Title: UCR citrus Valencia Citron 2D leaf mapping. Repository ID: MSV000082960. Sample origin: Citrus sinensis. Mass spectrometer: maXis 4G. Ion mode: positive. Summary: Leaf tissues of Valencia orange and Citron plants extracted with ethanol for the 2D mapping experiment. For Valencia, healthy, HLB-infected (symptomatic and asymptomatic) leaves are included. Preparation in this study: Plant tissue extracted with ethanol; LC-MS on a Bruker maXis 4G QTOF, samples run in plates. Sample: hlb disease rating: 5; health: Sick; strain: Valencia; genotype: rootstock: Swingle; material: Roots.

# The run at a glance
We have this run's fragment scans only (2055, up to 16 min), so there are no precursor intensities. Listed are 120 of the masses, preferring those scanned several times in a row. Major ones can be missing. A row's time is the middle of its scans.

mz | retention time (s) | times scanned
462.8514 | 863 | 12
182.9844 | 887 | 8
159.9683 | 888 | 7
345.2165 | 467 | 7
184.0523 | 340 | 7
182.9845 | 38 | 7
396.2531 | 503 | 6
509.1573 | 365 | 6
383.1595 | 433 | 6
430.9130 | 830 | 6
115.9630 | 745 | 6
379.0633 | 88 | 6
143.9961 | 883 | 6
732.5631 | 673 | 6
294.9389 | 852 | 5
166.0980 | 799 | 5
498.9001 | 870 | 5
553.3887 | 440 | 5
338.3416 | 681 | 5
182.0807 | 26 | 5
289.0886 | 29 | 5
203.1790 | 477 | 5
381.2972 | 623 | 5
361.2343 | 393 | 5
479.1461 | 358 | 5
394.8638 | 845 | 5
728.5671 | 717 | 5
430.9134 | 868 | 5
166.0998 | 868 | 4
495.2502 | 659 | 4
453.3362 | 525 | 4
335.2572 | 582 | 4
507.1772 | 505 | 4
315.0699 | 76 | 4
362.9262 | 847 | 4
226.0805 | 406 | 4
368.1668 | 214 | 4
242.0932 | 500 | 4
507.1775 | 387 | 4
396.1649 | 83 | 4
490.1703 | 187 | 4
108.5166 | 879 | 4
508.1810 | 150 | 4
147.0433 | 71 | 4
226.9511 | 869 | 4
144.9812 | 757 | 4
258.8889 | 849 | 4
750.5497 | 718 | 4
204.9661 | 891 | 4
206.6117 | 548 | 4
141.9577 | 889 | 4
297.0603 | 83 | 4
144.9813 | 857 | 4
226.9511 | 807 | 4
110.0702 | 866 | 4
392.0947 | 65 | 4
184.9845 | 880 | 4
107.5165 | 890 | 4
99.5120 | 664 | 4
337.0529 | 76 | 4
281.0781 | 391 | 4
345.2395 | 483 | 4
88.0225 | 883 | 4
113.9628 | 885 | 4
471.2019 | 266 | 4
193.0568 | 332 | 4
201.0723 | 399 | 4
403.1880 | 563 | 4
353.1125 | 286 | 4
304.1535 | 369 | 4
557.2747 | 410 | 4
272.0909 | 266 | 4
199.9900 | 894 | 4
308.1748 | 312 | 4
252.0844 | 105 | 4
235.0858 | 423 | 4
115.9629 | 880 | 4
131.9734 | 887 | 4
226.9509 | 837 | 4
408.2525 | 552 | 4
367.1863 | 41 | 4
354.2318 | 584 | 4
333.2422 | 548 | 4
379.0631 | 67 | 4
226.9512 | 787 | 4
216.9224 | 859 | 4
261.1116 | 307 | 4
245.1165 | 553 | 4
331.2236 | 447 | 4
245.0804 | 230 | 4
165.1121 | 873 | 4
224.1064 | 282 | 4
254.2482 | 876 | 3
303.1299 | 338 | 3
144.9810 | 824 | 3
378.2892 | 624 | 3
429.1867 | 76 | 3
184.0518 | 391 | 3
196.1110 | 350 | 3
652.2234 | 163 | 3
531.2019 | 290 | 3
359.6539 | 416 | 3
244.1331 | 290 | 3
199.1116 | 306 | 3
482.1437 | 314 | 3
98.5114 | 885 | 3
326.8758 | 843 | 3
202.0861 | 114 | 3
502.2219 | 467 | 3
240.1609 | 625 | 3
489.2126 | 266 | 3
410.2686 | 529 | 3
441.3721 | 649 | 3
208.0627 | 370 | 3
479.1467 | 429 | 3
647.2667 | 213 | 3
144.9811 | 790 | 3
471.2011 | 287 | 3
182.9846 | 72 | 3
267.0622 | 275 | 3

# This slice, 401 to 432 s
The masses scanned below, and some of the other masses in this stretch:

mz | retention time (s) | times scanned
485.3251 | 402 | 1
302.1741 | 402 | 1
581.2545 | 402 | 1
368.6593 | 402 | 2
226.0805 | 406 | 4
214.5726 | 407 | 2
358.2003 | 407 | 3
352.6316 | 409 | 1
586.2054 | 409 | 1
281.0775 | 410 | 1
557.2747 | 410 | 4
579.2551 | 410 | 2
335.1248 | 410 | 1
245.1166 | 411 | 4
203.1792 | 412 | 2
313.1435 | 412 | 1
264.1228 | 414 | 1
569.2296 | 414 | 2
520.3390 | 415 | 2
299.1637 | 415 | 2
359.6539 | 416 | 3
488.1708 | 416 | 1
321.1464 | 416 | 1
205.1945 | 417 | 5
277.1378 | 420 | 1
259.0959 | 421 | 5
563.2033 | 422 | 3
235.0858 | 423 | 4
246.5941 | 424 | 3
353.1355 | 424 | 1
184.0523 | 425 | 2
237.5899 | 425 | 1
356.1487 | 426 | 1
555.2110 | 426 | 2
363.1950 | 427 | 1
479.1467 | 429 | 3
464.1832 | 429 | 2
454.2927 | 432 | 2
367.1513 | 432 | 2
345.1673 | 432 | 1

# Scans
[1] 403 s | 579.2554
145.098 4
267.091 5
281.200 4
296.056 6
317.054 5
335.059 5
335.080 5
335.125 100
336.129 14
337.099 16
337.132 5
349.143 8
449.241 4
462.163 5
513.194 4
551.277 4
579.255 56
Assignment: Ion C31H40NaO9+, likely [M+Na]+ of C31H40O9; structure open. This ion alone may not settle the call.

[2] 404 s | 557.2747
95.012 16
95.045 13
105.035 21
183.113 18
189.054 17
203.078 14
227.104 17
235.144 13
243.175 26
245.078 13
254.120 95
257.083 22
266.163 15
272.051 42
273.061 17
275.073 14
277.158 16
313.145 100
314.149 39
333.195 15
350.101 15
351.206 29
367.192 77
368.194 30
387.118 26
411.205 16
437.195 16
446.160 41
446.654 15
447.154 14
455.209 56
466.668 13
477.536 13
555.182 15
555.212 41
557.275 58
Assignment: Appears at about the same time as scan 1, and together they fit one molecule, C31H40O9, as [M+Na]+ there and [M+H]+ here. Without that clue: Best ion formula, uncertain: C29H42NaO9+. This scan alone may not settle the call.
Candidates for C29H42O9 [M+Na]+, with the chance of each:
- esculentin B, C=CC(C)=CCC1(C)C(C)C(O)C(O)C23C(=CC(OC(=O)CC(C)C)CC12)C(OC(C)=O)OC3OC(C)=O 0.10
- other 0.90
Peaks:
- m/z 557.275 C29H42NaO9+ (precursor)
- m/z 455.209 C26H31O7+
- m/z 313.145 C19H21O4+
- m/z 275.073 C9H16NaO8+
- m/z 273.061 C11H13O8+
- m/z 257.083 C15H13O4+
- m/z 245.078 C12H14NaO4+
- m/z 243.175 C17H23O+
- m/z 227.104 C13H16NaO2+
- m/z 189.054 C11H9O3+
- m/z 105.035 C7H5O+
- m/z 95.045 C4H8NaO+
- m/z 95.012 C5H3O2+

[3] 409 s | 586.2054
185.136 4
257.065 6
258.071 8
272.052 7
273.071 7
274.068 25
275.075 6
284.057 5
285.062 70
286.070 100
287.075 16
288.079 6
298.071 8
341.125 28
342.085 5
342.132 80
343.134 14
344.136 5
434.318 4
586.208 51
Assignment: Ion C33H32NO9+, likely [M+H]+ of C33H31NO9; structure open. Class: Quinolines and derivatives.
Peaks:
- m/z 586.208 C33H32NO9+ (precursor)
- m/z 342.132 C19H20NO5+
- m/z 341.125 C16H21O8+
- m/z 298.071 C16H12NO5+
- m/z 286.070 C15H12NO5+
- m/z 285.062 C12H13O8+
- m/z 284.057 C15H10NO5+
- m/z 275.075 C11H15O8+
- m/z 257.065 C11H13O7+

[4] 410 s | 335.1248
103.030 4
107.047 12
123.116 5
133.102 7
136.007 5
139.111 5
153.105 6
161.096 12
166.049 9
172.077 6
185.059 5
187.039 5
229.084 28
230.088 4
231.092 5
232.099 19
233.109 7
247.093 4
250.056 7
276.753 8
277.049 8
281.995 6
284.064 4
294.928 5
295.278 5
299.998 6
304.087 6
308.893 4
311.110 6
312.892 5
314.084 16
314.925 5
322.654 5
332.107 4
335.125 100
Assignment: The ion is C19H20NaO4+. This ion alone may not settle the call.

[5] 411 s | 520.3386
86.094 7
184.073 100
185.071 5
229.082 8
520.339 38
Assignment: Tentatively the lipid LPC 18:2 (C26H50NO7P, [M+H]+).
Peaks:
- m/z 520.339 C26H51NO7P+ (precursor)
- m/z 229.082 C7H18O6P+
- m/z 184.073 C5H15NO4P+

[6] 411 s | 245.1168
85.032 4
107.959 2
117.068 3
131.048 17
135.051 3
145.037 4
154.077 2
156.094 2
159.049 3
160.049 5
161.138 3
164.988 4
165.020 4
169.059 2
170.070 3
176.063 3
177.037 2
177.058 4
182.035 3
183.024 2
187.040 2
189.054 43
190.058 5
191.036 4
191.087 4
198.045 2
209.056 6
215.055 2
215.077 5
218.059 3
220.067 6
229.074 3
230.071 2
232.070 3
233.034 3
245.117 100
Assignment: Tentatively Osthole, COc1ccc2ccc(=O)oc2c1CC=C(C)C or a related isomer (C15H16O3, [M+H]+). Class: Coumarins and derivatives.
Candidates for C15H16O3 [M+H]+, with the chance of each:
- Osthole, COc1ccc2ccc(=O)oc2c1CC=C(C)C 0.49
- 7-methoxy-8-pent-2-enylchromen-2-one, CCC=CCc1c(OC)ccc2ccc(=O)oc12 0.07
- other 0.44
Peaks:
- m/z 245.117 C15H17O3+ (precursor)
- m/z 191.087 C15H11+ (loss of 3 H2O)
- m/z 189.054 C11H9O3+ (loss of C4H8)
- m/z 187.040 C11H7O3+ (loss of C4H10)
- m/z 131.048 C9H7O+

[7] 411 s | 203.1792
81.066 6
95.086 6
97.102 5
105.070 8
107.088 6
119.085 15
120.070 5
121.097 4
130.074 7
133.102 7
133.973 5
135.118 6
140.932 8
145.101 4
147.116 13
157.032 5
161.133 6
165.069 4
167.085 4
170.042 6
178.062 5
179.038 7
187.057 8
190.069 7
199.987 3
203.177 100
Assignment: The ion is C15H23+.

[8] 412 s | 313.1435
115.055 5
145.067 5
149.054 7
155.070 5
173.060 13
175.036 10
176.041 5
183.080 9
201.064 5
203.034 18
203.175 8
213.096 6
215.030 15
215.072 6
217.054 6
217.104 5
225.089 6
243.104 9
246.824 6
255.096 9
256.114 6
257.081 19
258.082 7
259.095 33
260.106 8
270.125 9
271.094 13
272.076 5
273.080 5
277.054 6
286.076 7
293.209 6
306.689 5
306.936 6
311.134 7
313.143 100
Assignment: Ion C19H21O4+, likely [M+H]+ of C19H20O4; structure open.

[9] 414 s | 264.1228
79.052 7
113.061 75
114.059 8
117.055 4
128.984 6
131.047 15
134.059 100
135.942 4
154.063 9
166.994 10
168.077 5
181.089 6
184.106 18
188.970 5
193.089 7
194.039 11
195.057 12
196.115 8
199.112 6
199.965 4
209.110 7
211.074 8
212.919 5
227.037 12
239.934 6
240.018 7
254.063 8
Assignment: Ion C14H18NO4+, likely [M+H]+ of C14H17NO4; structure open.
Peaks:
- m/z 211.074 C14H11O2+ (loss of 2 H2O + NH3)
- m/z 134.059 C8H8NO+
- m/z 117.055 C5H9O3+
- m/z 113.061 C6H9O2+

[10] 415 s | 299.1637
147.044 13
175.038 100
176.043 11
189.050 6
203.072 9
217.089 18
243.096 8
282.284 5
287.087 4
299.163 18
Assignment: Ion C19H23O3+, likely [M+H]+ of C19H22O3; structure open. This scan alone may not settle the call.
Peaks:
- m/z 299.163 C19H23O3+ (precursor)
- m/z 175.038 C10H7O3+
- m/z 147.044 C9H7O2+

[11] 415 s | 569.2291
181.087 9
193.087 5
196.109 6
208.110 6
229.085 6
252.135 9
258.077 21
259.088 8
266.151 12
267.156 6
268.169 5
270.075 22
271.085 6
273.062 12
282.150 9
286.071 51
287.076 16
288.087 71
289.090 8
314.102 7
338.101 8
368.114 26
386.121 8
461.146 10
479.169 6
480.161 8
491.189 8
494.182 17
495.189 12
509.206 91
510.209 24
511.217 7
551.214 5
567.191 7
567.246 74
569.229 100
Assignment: Best ion formula, uncertain: C33H33N2O7+.
Peaks:
- m/z 569.229 C33H33N2O7+ (precursor)
- m/z 551.214 C33H31N2O6+ (loss of H2O)
- m/z 509.206 C31H29N2O5+ (loss of C2H4O2)
- m/z 495.189 C30H27N2O5+ (loss of C3H6O2)
- m/z 491.189 C32H27O5+ (loss of CH6N2O2)
- m/z 480.161 C33H22NO3+
- m/z 386.121 C20H20NO7+
- m/z 368.114 C20H18NO6+
- m/z 338.101 C19H16NO5+
- m/z 314.102 C17H16NO5+
- m/z 288.087 C15H14NO5+
- m/z 286.071 C15H12NO5+
- m/z 282.150 C18H20NO2+
- m/z 271.085 C18H11N2O+
- m/z 270.075 C15H12NO4+
- m/z 268.169 C18H22NO+
- m/z 259.088 C17H11N2O+
- m/z 258.077 C14H12NO4+
- m/z 229.085 C14H13O3+
- m/z 208.110 C15H14N+
- m/z 193.087 C11H13O3+

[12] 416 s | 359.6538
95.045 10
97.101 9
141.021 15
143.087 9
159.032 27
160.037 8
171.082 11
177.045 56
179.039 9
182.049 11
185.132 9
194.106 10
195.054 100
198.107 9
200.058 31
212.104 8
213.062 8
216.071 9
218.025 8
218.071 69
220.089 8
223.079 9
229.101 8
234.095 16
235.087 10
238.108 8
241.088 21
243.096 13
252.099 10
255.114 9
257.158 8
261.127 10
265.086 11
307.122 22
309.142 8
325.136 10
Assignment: Fragments with one fitting formula: 97.101 C7H13+. No formula scored well. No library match.

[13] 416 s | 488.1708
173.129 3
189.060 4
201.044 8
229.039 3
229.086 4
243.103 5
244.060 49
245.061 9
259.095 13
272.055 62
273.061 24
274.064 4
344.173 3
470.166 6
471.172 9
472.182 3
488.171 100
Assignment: Ranked ion formulas (unconfirmed): C25H30NO7S+, score 0.10. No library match.

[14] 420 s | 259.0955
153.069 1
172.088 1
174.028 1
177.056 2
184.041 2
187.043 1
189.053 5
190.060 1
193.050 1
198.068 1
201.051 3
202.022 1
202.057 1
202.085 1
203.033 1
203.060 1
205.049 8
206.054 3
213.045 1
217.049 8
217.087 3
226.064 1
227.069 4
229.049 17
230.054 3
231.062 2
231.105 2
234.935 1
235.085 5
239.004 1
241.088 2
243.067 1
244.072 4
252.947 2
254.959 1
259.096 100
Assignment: Ion C15H15O4+, likely [M+H]+ of C15H14O4; structure open.
Peaks:
- m/z 259.096 C15H15O4+ (precursor)
- m/z 243.067 C14H11O4+ (loss of CH4)
- m/z 241.088 C15H13O3+ (loss of H2O)
- m/z 229.049 C13H9O4+ (loss of C2H6)
- m/z 227.069 C14H11O3+ (loss of CH4O)
- m/z 217.087 C13H13O3+ (loss of C2H2O)
- m/z 217.049 C12H9O4+ (loss of C3H6)
- m/z 205.049 C11H9O4+ (loss of C4H6)
- m/z 203.033 C11H7O4+ (loss of C4H8)
- m/z 193.050 C10H9O4+ (loss of C5H6)
- m/z 189.053 C11H9O3+ (loss of C4H6O)
- m/z 153.069 C12H9+

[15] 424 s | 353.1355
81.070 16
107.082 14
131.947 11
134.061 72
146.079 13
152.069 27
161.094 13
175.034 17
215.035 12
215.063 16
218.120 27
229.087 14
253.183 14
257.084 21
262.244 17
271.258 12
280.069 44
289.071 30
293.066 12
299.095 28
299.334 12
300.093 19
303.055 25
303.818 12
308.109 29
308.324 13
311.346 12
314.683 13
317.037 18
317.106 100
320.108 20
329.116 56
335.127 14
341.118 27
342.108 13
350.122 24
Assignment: Best ion formula, uncertain: C21H21O5+. This scan alone may not settle the call. Much of the strong signal is not assigned to this ion.

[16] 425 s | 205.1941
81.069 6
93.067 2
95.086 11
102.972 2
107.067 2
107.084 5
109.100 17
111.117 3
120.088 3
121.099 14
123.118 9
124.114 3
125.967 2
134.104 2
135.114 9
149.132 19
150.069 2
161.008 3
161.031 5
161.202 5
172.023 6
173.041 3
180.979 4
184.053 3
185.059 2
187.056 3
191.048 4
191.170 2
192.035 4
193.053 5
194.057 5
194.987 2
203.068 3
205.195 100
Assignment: The ion is C15H25+.

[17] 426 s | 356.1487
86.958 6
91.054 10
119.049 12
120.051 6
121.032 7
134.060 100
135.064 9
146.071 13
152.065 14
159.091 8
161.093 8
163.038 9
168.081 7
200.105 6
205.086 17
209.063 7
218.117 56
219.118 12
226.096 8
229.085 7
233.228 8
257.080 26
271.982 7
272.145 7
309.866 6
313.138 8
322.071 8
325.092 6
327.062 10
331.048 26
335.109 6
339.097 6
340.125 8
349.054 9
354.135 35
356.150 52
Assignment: Best ion formula, uncertain: C20H22NO5+.
Candidates for C20H21NO5 [M+H]+, with the chance of each:
- C=C(C)CC1N(c2cccc(OC)c2)C(=O)C2C(C(=O)O)C3C=CC21O3 0.13
- CCOc1ccc(C(CC(=O)O)N2Cc3ccccc3C2=O)cc1OC 0.05
- C=C(C)CC1N(c2ccc(OC)cc2)C(=O)C2C(C(=O)O)C3C=CC21O3 0.05
- other 0.77
Peaks:
- m/z 356.150 C20H22NO5+ (precursor)
- m/z 257.080 C15H13O4+ (loss of C5H9NO)
- m/z 229.085 C14H13O3+
- m/z 218.117 C13H16NO2+
- m/z 205.086 C12H13O3+
- m/z 200.105 C13H14NO+
- m/z 168.081 C12H10N+
- m/z 163.038 C9H7O3+
- m/z 134.060 C8H8NO+
- m/z 119.049 C8H7O+
- m/z 91.054 C7H7+

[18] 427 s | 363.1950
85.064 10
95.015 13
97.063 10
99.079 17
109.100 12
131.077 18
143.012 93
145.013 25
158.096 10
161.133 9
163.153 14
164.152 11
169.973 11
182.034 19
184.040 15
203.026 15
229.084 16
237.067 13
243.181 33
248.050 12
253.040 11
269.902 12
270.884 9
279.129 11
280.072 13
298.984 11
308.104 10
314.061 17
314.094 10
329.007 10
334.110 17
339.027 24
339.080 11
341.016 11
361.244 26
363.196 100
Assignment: Fragments with one fitting formula: 161.133 C12H17+, 158.096 C11H12N+. No formula scored well. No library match.

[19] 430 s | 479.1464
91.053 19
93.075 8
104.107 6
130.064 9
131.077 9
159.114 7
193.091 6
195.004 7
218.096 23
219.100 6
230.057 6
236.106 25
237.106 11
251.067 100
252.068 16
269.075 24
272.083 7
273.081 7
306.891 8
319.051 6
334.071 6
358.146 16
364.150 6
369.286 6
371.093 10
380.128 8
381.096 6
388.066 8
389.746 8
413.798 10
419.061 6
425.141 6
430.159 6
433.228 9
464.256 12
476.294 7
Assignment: The ion is C28H24NaO6+. This scan alone may not settle the call.

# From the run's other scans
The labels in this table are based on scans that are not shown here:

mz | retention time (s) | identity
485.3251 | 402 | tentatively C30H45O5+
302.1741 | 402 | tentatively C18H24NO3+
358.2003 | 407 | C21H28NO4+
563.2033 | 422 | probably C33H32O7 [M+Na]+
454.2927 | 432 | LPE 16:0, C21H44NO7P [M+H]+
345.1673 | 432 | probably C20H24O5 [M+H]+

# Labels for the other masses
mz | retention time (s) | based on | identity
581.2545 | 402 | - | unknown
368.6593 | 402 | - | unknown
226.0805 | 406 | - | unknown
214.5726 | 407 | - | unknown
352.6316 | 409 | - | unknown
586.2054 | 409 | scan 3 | probably C33H31NO9 [M+H]+
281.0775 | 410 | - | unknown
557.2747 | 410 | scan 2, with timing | tentatively C29H42NaO9+, though it may just be [M+H]+ of the molecule that gives 579.2551 (C31H40O9)
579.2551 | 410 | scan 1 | probably C31H40O9 [M+Na]+
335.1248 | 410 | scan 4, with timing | probably [M+Na]+ of the molecule that gives 313.1435 (C19H20O4)
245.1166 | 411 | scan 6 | tentatively Osthole or an isomer, C15H16O3 [M+H]+
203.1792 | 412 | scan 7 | probably C15H23+
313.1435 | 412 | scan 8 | probably C19H20O4 [M+H]+
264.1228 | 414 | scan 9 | probably C14H17NO4 [M+H]+
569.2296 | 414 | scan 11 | tentatively C33H33N2O7+
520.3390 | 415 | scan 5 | tentatively LPC 18:2, C26H50NO7P [M+H]+
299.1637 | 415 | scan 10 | probably C19H22O3 [M+H]+
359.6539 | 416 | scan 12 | unknown
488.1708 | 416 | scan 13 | unknown
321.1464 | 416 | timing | probably [M+Na]+ of the molecule that gives 299.1637 (C19H22O3)
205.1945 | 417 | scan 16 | probably C15H25+
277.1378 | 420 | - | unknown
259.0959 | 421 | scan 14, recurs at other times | probably C15H14O4 [M+H]+ (perhaps background, or a peak's tail)
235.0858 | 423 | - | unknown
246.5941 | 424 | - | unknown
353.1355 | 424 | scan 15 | tentatively C21H21O5+ (the spectrum may be mixed)
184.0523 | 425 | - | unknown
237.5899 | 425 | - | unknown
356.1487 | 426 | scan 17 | tentatively C20H22NO5+
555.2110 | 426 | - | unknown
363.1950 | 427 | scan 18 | unknown
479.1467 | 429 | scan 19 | probably C28H24NaO6+
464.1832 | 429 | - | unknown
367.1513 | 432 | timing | probably [M+Na]+ of the molecule that gives 345.1673 (C20H24O5)

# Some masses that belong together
- At 412 s, 2 masses probably come from one molecule, C19H20O4: 313.1435 [M+H]+ and 335.1248 [M+Na]+.
- At 415 s, 2 masses probably come from one molecule, C19H22O3: 299.1637 [M+H]+ and 321.1464 [M+Na]+.
- At 432 s, 2 masses probably come from one molecule, C20H24O5: 345.1673 [M+H]+ and 367.1513 [M+Na]+.